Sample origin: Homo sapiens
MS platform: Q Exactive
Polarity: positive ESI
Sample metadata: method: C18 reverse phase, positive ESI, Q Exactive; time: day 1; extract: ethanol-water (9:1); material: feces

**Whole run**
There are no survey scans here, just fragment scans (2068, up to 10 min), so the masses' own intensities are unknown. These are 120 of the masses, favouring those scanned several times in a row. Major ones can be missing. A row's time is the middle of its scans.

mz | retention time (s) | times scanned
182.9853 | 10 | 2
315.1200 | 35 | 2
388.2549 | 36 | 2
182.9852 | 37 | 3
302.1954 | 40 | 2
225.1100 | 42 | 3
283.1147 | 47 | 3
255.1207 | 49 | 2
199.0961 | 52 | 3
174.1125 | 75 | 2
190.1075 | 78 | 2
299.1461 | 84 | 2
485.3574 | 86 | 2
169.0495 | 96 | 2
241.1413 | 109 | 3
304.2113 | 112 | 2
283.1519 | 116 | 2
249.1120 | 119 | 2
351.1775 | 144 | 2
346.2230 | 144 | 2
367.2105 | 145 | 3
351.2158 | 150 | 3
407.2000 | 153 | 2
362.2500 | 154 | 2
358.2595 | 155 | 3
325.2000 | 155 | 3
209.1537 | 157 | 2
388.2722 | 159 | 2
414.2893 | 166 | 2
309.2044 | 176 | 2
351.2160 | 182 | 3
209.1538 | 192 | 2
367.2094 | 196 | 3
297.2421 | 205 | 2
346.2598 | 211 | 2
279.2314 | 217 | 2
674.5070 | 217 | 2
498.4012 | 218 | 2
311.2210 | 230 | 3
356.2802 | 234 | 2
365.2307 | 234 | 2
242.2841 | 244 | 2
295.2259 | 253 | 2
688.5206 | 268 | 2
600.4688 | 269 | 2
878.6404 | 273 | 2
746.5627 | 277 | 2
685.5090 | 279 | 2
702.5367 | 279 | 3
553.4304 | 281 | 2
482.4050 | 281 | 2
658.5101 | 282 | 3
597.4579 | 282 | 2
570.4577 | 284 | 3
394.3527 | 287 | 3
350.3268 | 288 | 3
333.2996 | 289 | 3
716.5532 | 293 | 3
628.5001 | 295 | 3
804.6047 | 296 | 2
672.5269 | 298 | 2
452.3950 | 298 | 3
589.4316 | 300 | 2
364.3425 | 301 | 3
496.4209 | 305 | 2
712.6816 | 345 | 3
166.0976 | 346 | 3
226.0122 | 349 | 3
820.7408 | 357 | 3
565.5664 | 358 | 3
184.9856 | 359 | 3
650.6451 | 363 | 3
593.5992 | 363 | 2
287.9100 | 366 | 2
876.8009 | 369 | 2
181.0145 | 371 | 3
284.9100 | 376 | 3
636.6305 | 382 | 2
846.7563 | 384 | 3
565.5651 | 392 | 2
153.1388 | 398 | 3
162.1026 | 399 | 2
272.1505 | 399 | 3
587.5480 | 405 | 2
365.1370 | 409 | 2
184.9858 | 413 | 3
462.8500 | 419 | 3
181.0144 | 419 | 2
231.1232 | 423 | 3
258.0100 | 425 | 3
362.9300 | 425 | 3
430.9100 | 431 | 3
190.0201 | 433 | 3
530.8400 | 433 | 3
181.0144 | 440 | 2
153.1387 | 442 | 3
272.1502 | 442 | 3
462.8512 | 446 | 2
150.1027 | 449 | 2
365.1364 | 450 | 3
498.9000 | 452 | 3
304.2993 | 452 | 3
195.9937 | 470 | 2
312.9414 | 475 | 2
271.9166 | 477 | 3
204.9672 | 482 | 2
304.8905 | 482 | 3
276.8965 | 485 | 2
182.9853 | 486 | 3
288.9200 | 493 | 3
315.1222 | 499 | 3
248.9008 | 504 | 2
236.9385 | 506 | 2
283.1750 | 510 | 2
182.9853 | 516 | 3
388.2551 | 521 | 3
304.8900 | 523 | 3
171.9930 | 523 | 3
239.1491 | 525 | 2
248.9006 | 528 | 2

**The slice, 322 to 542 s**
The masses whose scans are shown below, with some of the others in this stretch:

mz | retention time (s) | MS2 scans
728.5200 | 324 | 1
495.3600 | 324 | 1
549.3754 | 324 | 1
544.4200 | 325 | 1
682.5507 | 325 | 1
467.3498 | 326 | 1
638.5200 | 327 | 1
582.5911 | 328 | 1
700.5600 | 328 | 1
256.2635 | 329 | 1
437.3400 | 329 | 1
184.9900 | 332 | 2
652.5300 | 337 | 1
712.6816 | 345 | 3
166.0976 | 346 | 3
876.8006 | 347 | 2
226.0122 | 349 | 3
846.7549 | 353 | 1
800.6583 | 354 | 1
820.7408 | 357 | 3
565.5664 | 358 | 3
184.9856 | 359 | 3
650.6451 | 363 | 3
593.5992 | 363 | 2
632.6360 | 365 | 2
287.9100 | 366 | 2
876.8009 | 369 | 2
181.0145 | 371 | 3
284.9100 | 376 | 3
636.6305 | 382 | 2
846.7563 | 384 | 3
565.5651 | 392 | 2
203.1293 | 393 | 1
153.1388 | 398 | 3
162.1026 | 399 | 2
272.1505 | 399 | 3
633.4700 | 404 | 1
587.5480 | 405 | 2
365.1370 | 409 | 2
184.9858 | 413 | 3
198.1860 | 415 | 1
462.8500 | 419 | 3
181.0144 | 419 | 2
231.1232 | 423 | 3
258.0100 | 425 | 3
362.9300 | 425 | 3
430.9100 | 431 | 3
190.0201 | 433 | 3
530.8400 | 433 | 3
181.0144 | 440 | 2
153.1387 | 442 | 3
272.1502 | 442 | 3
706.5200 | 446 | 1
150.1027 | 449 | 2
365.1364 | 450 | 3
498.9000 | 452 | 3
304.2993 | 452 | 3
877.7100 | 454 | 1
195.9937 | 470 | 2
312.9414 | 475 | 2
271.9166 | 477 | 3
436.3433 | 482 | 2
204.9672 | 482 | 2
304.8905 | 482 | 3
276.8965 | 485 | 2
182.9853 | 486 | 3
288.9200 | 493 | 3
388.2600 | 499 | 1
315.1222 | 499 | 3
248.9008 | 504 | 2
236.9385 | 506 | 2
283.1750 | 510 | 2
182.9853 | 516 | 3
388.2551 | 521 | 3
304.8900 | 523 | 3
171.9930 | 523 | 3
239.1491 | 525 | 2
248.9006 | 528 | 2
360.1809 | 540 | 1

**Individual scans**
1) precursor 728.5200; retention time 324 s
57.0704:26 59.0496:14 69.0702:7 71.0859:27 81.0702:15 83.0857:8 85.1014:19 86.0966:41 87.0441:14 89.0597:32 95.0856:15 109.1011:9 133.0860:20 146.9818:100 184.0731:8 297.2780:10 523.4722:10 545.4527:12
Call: Tentative composition C38H76NNaO8P+. Class: Glycerophospholipids. This scan alone may not settle the call.
Peaks: 57.0704 = C4H9+ | 59.0496 = C3H7O+ | 69.0702 = C5H9+ | 71.0859 = C5H11+ | 81.0702 = C6H9+ | 83.0857 = C6H11+ | 85.1014 = C6H13+ | 86.0966 = C5H12N+ | 87.0441 = C4H7O2+ | 95.0856 = C7H11+ | 109.1011 = C8H13+ | 146.9818 = C2H5NaO4P+ | 297.2780 = C19H37O2+

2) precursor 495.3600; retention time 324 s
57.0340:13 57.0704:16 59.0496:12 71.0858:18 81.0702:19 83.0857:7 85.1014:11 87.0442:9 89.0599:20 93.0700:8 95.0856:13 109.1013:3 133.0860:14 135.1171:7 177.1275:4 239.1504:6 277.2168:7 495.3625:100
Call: Fragments with one fitting formula: 135.1171 C10H15+, 109.1013 C8H13+, 95.0856 C7H11+, 93.0700 C7H9+, 89.0599 C4H9O2+, 87.0442 C4H7O2+, 85.1014 C6H13+, 83.0857 C6H11+, 81.0702 C6H9+, 71.0858 C5H11+, 59.0496 C3H7O+, 57.0704 C4H9+, 57.0340 C3H5O+. Commonly read as 89.0599 (polyethylene glycol unit), though other structures fit.

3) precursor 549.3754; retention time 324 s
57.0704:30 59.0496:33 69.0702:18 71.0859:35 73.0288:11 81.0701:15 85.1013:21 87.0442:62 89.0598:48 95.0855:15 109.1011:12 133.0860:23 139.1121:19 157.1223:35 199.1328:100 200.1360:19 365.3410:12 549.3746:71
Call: Tentative composition C30H54NaO7+.
Peaks: 57.0704 = C4H9+ | 59.0496 = C3H7O+ | 69.0702 = C5H9+ | 71.0859 = C5H11+ | 73.0288 = C3H5O2+ | 81.0701 = C6H9+ | 85.1013 = C6H13+ | 87.0442 = C4H7O2+ | 95.0855 = C7H11+ | 109.1011 = C8H13+ | 139.1121 = C9H15O+ | 157.1223 = C9H17O2+ | 199.1328 = C11H19O3+ | 549.3746 = precursor

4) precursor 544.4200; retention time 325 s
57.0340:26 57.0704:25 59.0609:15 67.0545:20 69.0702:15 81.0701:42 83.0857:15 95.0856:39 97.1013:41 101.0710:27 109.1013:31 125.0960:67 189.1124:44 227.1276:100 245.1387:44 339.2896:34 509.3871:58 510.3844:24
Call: Tentative composition C30H58NO7+.
Peaks: 57.0340 = C3H5O+ | 57.0704 = C4H9+ | 67.0545 = C5H7+ | 69.0702 = C5H9+ | 81.0701 = C6H9+ | 83.0857 = C6H11+ | 95.0856 = C7H11+ | 97.1013 = C7H13+ | 109.1013 = C8H13+ | 125.0960 = C8H13O+ | 189.1124 = C9H17O4+ | 227.1276 = C12H19O4+ | 245.1387 = C12H21O5+ | 339.2896 = C21H39O3+ | 509.3871 = C30H53O6+

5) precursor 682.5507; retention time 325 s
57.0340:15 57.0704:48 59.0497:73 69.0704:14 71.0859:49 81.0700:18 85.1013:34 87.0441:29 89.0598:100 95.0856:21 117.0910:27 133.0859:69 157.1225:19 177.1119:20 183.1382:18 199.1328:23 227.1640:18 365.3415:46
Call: Tentative composition C36H76NO10+.
Peaks: 57.0340 = C3H5O+ | 57.0704 = C4H9+ | 59.0497 = C3H7O+ | 69.0704 = C5H9+ | 71.0859 = C5H11+ | 81.0700 = C6H9+ | 85.1013 = C6H13+ | 87.0441 = C4H7O2+ | 95.0856 = C7H11+ | 117.0910 = C6H13O2+ | 157.1225 = C9H17O2+ | 183.1382 = C11H19O2+ | 199.1328 = C11H19O3+ | 227.1640 = C13H23O3+ | 365.3415 = C24H45O2+
Candidates for C36H72O10 [M+NH4]+, with the chance of each: CCCCCCCCC=CCCCCCCCCOCCOCCOCCOCCOCCOCCOCCOCCOCCO 10% | none of these 90%

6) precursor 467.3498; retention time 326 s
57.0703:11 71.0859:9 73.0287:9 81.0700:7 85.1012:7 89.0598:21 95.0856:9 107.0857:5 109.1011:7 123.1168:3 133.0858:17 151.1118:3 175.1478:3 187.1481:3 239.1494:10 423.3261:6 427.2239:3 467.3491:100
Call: Tentative composition C29H48NaO3+. Another ion of the same compound would help confirm this.
Peaks: 57.0703 = C4H9+ | 71.0859 = C5H11+ | 73.0287 = C3H5O2+ | 81.0700 = C6H9+ | 85.1012 = C6H13+ | 95.0856 = C7H11+ | 107.0857 = C8H11+ | 109.1011 = C8H13+ | 123.1168 = C9H15+ | 151.1118 = C10H15O+ | 175.1478 = C13H19+ | 187.1481 = C14H19+ | 467.3491 = precursor

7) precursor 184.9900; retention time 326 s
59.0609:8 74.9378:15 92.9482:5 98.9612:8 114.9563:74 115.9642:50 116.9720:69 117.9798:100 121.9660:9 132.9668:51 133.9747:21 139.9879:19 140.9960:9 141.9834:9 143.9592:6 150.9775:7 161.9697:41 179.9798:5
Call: Likely inorganic or metal-containing ion.

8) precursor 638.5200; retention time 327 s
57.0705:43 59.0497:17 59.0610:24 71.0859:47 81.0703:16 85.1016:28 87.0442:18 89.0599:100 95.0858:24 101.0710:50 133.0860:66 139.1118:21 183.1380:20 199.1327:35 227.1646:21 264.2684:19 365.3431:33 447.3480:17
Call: Ion C34H72NO9+, likely [M+NH4]+ of C34H68O9; structure open. This scan alone may not settle the call.
Peaks: 57.0705 = C4H9+ | 59.0497 = C3H7O+ | 71.0859 = C5H11+ | 81.0703 = C6H9+ | 85.1016 = C6H13+ | 87.0442 = C4H7O2+ | 95.0858 = C7H11+ | 139.1118 = C9H15O+ | 183.1380 = C11H19O2+ | 199.1327 = C11H19O3+ | 227.1646 = C13H23O3+ | 264.2684 = C18H34N+
Candidates for C34H68O9 [M+NH4]+, with the chance of each: CCCCCCCCC=CCCCCCCCCOCCOCCOCCOCCOCCOCCOCCOCCO 9% | CCCCCCCCC=CCCCCCCCCC(O)COCCOCCOCCOCCOCCOCCOCCO 5% | none of these 86%

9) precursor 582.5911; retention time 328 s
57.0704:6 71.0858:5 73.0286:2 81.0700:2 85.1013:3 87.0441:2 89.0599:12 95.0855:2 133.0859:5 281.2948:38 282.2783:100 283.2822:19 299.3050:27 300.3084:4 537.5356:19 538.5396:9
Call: Tentative composition C36H76N3O2+.
Peaks: 57.0704 = C4H9+ | 71.0858 = C5H11+ | 281.2948 = C18H37N2+ | 282.2783 = C18H36NO+ | 299.3050 = C18H39N2O+ | 537.5356 = C34H69N2O2+
Candidates for C36H72N2O2 [M+NH4]+, with the chance of each: N-[2-(hexadecanoylamino)ethyl]octadecanamide, CCCCCCCCCCCCCCCCCC(=O)NCCNC(=O)CCCCCCCCCCCCCCC 16% | none of these 84%

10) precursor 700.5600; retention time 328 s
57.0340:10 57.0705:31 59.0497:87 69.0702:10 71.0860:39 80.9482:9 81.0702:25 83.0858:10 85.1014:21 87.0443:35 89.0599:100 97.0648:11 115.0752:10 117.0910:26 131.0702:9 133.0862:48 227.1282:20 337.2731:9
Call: Tentative composition C36H78NO11+. Class: Organooxygen compounds.
Peaks: 57.0340 = C3H5O+ | 57.0705 = C4H9+ | 59.0497 = C3H7O+ | 69.0702 = C5H9+ | 71.0860 = C5H11+ | 81.0702 = C6H9+ | 83.0858 = C6H11+ | 85.1014 = C6H13+ | 87.0443 = C4H7O2+ | 89.0599 = C4H9O2+ | 97.0648 = C6H9O+ | 115.0752 = C6H11O2+ | 117.0910 = C6H13O2+ | 131.0702 = C6H11O3+ | 133.0862 = C6H13O3+ | 227.1282 = C12H19O4+ | 337.2731 = C21H37O3+
Candidates for C36H74O11 [M+NH4]+, with the chance of each: CCCCCCCCCCCCCCCCOCCOCCOCCOCCOCCOCCOCCOCCOCCOCCO 4% | CCCCCCCCCCCCOCC(C)OCC(C)OCC(C)OCC(C)OCCOCCOCCOCCOCCOCCO 4% | CCCCCCCCCCCCCCOCC(C)OCC(C)OCCOCCOCCOCCOCCOCCOCCOCCO (in silico) 3% | none of these 89%

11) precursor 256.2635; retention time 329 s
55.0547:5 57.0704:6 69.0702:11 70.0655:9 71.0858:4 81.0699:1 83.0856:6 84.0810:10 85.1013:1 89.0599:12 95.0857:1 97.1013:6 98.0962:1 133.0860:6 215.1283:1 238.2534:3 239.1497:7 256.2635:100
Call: Ion C16H34NO+, likely [M+H]+ of C16H33NO; structure open.
Peaks: 55.0547 = C4H7+ | 57.0704 = C4H9+ | 69.0702 = C5H9+ | 70.0655 = C4H8N+ | 71.0858 = C5H11+ | 81.0699 = C6H9+ | 83.0856 = C6H11+ | 84.0810 = C5H10N+ | 85.1013 = C6H13+ | 95.0857 = C7H11+ | 97.1013 = C7H13+ | 98.0962 = C6H12N+ | 238.2534 = C16H32N+ | 256.2635 = precursor

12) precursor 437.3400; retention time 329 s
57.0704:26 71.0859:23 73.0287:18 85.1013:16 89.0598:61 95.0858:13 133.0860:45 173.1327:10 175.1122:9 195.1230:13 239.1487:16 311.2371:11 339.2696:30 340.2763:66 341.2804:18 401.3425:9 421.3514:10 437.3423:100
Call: Fragments with one fitting formula: 173.1327 C13H17+, 95.0858 C7H11+, 89.0598 C4H9O2+, 85.1013 C6H13+, 73.0287 C3H5O2+, 71.0859 C5H11+, 57.0704 C4H9+. Commonly read as 89.0598 (polyethylene glycol unit), though other structures fit.

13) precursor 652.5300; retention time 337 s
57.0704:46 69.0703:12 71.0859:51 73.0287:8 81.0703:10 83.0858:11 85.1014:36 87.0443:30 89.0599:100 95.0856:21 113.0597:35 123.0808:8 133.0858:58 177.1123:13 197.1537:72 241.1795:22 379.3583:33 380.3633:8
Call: Tentative composition C42H70NO4+.
Peaks: 57.0704 = C4H9+ | 69.0703 = C5H9+ | 71.0859 = C5H11+ | 73.0287 = C3H5O2+ | 81.0703 = C6H9+ | 83.0858 = C6H11+ | 85.1014 = C6H13+ | 87.0443 = C4H7O2+ | 95.0856 = C7H11+ | 113.0597 = C6H9O2+ | 123.0808 = C8H11O+ | 197.1537 = C12H21O2+ | 241.1795 = C14H25O3+ | 379.3583 = C25H47O2+

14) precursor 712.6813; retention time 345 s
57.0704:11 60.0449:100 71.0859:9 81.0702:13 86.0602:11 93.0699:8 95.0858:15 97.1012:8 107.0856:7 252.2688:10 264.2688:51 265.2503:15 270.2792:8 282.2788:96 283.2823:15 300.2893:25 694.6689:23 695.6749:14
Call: The ion is C44H90NO5+. Class: Sphingolipids.
Peaks: 57.0704 = C4H9+ | 60.0449 = C2H6NO+ | 71.0859 = C5H11+ | 81.0702 = C6H9+ | 86.0602 = C4H8NO+ | 93.0699 = C7H9+ | 95.0858 = C7H11+ | 97.1012 = C7H13+ | 107.0856 = C8H11+ | 252.2688 = C17H34N+ | 264.2688 = C18H34N+ | 270.2792 = C17H36NO+ | 282.2788 = C18H36NO+ | 300.2893 = C18H38NO2+ | 694.6689 = C44H88NO4+

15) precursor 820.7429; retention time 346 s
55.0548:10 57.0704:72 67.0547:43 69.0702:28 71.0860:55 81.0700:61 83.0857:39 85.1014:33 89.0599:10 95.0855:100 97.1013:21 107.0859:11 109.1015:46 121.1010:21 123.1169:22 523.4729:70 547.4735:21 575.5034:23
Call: Level 3: TG 48:2 | C51H94O6 | [M+NH4]+.
Peaks: 55.0548 = C4H7+ | 57.0704 = C4H9+ | 67.0547 = C5H7+ | 69.0702 = C5H9+ | 71.0860 = C5H11+ | 81.0700 = C6H9+ | 83.0857 = C6H11+ | 85.1014 = C6H13+ | 95.0855 = C7H11+ | 97.1013 = C7H13+ | 107.0859 = C8H11+ | 109.1015 = C8H13+ | 121.1010 = C9H13+ | 123.1169 = C9H15+ | 523.4729 = C33H63O4+ | 547.4735 = C35H63O4+ | 575.5034 = C37H67O4+

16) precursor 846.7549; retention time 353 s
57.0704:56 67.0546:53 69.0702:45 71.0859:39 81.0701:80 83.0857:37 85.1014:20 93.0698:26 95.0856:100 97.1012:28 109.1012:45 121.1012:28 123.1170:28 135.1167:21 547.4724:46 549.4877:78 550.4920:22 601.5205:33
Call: Lipid: TG 50:3 (C53H96O6, [M+NH4]+). Sum composition; the individual chains are not resolved.
Peaks: 57.0704 = C4H9+ | 67.0546 = C5H7+ | 69.0702 = C5H9+ | 71.0859 = C5H11+ | 81.0701 = C6H9+ | 83.0857 = C6H11+ | 85.1014 = C6H13+ | 93.0698 = C7H9+ | 95.0856 = C7H11+ | 97.1012 = C7H13+ | 109.1012 = C8H13+ | 121.1012 = C9H13+ | 123.1170 = C9H15+ | 135.1167 = C10H15+ | 547.4724 = C35H63O4+ | 549.4877 = C35H65O4+ | 601.5205 = C39H69O4+

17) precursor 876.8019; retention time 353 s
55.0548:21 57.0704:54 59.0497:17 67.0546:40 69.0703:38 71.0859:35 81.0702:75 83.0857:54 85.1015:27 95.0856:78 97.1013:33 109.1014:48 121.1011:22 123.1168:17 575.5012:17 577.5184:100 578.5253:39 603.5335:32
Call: triacylglycerol; TG 52:2; C55H102O6; [M+NH4]+.
Peaks: 55.0548 = C4H7+ | 57.0704 = C4H9+ | 59.0497 = C3H7O+ | 67.0546 = C5H7+ | 69.0703 = C5H9+ | 71.0859 = C5H11+ | 81.0702 = C6H9+ | 83.0857 = C6H11+ | 85.1015 = C6H13+ | 95.0856 = C7H11+ | 97.1013 = C7H13+ | 109.1014 = C8H13+ | 121.1011 = C9H13+ | 123.1168 = C9H15+ | 575.5012 = C37H67O4+ | 577.5184 = C37H69O4+ | 603.5335 = C39H71O4+

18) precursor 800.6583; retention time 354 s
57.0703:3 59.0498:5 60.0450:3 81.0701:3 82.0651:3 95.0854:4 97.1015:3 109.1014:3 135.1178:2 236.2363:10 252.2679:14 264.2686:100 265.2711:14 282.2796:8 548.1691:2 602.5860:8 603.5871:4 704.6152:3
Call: [M+H]+ of HexCer 40:1;O3, C46H89NO9.
Peaks: 59.0498 = C3H7O+ | 236.2363 = C16H30N+ | 252.2679 = C17H34N+ | 264.2686 = C18H34N+ | 282.2796 = C18H36NO+ | 602.5860 = C40H76NO2+

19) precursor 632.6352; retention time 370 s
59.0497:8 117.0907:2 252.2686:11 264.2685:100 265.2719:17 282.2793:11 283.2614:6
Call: Fragments are those of a ceramide. Mass fits Cer 18:1;O2/24:0, C42H83NO3, as [M+H-H2O]+.
Peaks: 59.0497 = C3H7O+ | 252.2686 = C17H34N+ | 264.2685 = C18H34N+ | 282.2793 = C18H36NO+ | 283.2614 = C18H35O2+

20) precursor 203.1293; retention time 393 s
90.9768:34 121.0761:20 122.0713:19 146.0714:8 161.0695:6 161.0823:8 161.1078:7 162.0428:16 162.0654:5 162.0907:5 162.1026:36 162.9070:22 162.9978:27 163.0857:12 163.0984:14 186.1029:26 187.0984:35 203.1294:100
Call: The ion is C11H15N4+. Another ion of the same compound would help confirm this.
Peaks: 121.0761 = C7H9N2+ | 122.0713 = C6H8N3+ | 146.0714 = C8H8N3+ | 161.0823 = C8H9N4+ | 161.1078 = C10H13N2+ | 162.0907 = C8H10N4+• | 162.1026 = C9H12N3+ | 163.0984 = C8H11N4+ | 186.1029 = C11H12N3+ | 187.0984 = C10H11N4+ | 203.1294 = precursor

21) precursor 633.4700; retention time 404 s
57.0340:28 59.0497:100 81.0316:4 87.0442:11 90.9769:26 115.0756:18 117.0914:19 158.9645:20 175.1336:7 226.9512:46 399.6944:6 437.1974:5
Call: Fragments with one fitting formula: 87.0442 C4H7O2+, 59.0497 C3H7O+, 57.0340 C3H5O+.

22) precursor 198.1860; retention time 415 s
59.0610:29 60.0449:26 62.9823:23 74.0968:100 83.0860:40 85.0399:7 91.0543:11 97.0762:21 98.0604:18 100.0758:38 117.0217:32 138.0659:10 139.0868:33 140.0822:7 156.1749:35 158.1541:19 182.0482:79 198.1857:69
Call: Ion C12H24NO+, likely [M+H]+ of C12H23NO; structure open.
Peaks: 60.0449 = C2H6NO+ | 74.0968 = C4H12N+ | 83.0860 = C6H11+ | 91.0543 = C7H7+ | 98.0604 = C5H8NO+ | 100.0758 = C5H10NO+ | 156.1749 = C10H22N+ | 158.1541 = C9H20NO+ | 198.1857 = precursor
Candidates for C12H23NO [M+H]+, with the chance of each: N-dec-9-enylacetamide, C=CCCCCCCCCNC(C)=O 16% | none of these 84%

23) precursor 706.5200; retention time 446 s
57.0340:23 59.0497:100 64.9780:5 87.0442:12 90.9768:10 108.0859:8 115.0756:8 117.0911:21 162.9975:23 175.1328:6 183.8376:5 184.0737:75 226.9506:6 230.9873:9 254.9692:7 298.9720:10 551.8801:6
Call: Fragments with one fitting formula: 87.0442 C4H7O2+, 59.0497 C3H7O+, 57.0340 C3H5O+.

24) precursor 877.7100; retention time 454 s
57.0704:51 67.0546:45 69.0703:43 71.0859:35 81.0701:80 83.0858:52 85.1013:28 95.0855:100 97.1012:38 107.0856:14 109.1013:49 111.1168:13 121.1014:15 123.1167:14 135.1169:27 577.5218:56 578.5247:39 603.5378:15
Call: Fragments with one fitting formula: 135.1169 C10H15+, 123.1167 C9H15+, 121.1014 C9H13+, 111.1168 C8H15+, 109.1013 C8H13+, 107.0856 C8H11+, 97.1012 C7H13+, 95.0855 C7H11+, 85.1013 C6H13+, 83.0858 C6H11+, 81.0701 C6H9+, 71.0859 C5H11+, 69.0703 C5H9+, 67.0546 C5H7+, 57.0704 C4H9+.

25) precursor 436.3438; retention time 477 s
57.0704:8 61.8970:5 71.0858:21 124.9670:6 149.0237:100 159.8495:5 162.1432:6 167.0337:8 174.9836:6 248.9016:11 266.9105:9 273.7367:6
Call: Ion C26H46NO4+, likely [M+NH4]+ of C26H42O4; structure open. Class: Benzene and substituted derivatives. This scan alone may not settle the call.
Peaks: 57.0704 = C4H9+ | 71.0858 = C5H11+ | 149.0237 = C8H5O3+ | 167.0337 = C8H7O4+
Candidates for C26H42O4 [M+NH4]+, with the chance of each: Dinonyl phthalate, CCCCCCCCCOC(=O)c1ccccc1C(=O)OCCCCCCCCC 7% | dinonan-2-yl benzene-1,3-dicarboxylate, CCCCCCCC(C)OC(=O)c1cccc(C(=O)OC(C)CCCCCCC)c1 3% | none of these 90%

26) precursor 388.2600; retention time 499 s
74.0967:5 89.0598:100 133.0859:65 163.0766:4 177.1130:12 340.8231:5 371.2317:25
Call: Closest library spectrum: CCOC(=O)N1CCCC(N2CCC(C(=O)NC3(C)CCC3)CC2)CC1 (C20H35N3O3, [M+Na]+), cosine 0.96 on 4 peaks; too weak to name it. Losses from the precursor: NH3 to 371.2317. Fragments with one fitting formula: 89.0598 C4H9O2+, 74.0967 C4H12N+. Commonly read as 89.0598 (polyethylene glycol unit), though other structures fit.

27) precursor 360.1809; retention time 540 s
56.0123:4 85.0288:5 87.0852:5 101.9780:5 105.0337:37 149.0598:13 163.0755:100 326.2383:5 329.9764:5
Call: Tentatively Di(propylene glycol) dibenzoate, CC(COCC(C)OC(=O)c1ccccc1)OC(=O)c1ccccc1 or a related isomer (C20H22O5, [M+NH4]+). Class: Benzene and substituted derivatives.
Peaks: 85.0288 = C4H5O2+ | 105.0337 = C7H5O+ | 149.0598 = C9H9O2+ | 163.0755 = C10H11O2+
Candidates for C20H22O5 [M+NH4]+, with the chance of each: Di(propylene glycol) dibenzoate, CC(COCC(C)OC(=O)c1ccccc1)OC(=O)c1ccccc1 46% | 2-(2-benzoyloxypropoxy)propyl benzoate, CC(COC(=O)c1ccccc1)OCC(C)OC(=O)c1ccccc1 16% | 2-(1-benzoyloxypropan-2-yloxy)propyl benzoate, CC(COC(=O)c1ccccc1)OC(C)COC(=O)c1ccccc1 10% | 3-(3-benzoyloxypropoxy)propyl benzoate, O=C(OCCCOCCCOC(=O)c1ccccc1)c1ccccc1 8% | none of these 20%

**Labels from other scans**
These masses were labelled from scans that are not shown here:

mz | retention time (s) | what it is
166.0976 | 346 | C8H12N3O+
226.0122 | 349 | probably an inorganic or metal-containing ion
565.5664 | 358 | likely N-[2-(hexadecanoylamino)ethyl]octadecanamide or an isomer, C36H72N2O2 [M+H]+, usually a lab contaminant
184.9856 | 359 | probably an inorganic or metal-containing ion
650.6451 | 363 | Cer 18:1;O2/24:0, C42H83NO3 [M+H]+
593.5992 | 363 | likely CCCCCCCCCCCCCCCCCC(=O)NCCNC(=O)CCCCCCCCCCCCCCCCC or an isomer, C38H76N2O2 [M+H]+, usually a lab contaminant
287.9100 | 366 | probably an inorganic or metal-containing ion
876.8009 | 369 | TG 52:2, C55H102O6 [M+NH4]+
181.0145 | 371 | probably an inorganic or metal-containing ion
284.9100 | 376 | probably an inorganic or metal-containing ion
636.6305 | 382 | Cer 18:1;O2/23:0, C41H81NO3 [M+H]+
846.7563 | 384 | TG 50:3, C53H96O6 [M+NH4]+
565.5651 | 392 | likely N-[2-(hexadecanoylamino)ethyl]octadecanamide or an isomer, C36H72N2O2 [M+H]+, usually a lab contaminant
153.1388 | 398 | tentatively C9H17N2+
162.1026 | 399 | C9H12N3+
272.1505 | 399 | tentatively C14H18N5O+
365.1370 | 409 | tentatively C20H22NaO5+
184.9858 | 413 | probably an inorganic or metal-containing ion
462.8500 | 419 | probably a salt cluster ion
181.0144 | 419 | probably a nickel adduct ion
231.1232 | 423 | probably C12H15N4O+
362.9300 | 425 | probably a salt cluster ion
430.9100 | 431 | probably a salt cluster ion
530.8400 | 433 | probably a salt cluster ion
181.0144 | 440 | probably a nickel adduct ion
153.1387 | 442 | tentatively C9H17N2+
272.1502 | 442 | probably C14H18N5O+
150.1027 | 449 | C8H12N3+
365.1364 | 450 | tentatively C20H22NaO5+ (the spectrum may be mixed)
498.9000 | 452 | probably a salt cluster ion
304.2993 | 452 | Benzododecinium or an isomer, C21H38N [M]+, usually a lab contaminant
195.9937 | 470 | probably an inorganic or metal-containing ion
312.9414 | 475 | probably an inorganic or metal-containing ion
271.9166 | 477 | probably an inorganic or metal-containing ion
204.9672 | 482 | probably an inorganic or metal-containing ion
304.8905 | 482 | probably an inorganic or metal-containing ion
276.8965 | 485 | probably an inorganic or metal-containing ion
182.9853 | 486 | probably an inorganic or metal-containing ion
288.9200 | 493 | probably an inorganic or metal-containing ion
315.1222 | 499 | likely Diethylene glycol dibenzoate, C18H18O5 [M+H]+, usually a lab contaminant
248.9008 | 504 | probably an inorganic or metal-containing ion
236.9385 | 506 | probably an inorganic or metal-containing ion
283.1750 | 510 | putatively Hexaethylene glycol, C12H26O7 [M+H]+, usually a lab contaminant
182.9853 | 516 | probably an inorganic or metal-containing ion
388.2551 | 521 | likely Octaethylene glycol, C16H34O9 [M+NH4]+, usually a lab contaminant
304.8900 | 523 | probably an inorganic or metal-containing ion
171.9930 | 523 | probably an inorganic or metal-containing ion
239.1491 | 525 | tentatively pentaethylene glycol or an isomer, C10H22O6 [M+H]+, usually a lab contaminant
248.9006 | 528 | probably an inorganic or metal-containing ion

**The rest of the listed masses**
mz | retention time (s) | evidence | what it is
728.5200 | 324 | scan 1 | tentatively C38H76NNaO8P+
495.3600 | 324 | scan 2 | not assigned
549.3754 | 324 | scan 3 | tentatively C30H54NaO7+
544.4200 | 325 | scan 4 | tentatively C30H58NO7+
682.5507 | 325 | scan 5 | tentatively C36H76NO10+
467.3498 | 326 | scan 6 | tentatively C29H48NaO3+
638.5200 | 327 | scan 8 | probably C34H68O9 [M+NH4]+
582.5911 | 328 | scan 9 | tentatively C36H76N3O2+
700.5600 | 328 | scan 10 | tentatively C36H78NO11+
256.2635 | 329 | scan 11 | probably C16H33NO [M+H]+
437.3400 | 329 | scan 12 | not assigned
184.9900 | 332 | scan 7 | probably an inorganic or metal-containing ion
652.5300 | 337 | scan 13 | tentatively C42H70NO4+
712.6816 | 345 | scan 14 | C44H90NO5+
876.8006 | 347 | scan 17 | TG 52:2, C55H102O6 [M+NH4]+
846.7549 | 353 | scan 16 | TG 50:3, C53H96O6 [M+NH4]+
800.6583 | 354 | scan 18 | HexCer 40:1;O3, C46H89NO9 [M+H]+
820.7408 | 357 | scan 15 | TG 48:2, C51H94O6 [M+NH4]+
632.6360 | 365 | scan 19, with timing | probably [M+H-H2O]+ of the molecule that gives 650.6451 (Cer 18:1;O2/24:0)
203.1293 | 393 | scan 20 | probably C11H15N4+
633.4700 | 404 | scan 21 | not assigned
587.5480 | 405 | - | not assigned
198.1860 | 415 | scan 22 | probably C12H23NO [M+H]+
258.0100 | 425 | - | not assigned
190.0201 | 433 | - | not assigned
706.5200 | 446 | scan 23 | not assigned
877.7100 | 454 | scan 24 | not assigned
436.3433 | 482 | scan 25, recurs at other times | probably C26H42O4 [M+NH4]+ (perhaps background, or a peak's tail)
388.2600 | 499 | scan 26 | not assigned
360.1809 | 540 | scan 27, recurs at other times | tentatively Di(propylene glycol) dibenzoate or an isomer, C20H22O5 [M+NH4]+, usually a lab contaminant (perhaps background, or a peak's tail)

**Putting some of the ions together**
- At 363 s, 2 masses probably come from one molecule, Cer 18:1;O2/24:0 (C42H83NO3): 650.6451 [M+H]+ and 632.6360 [M+H-H2O]+.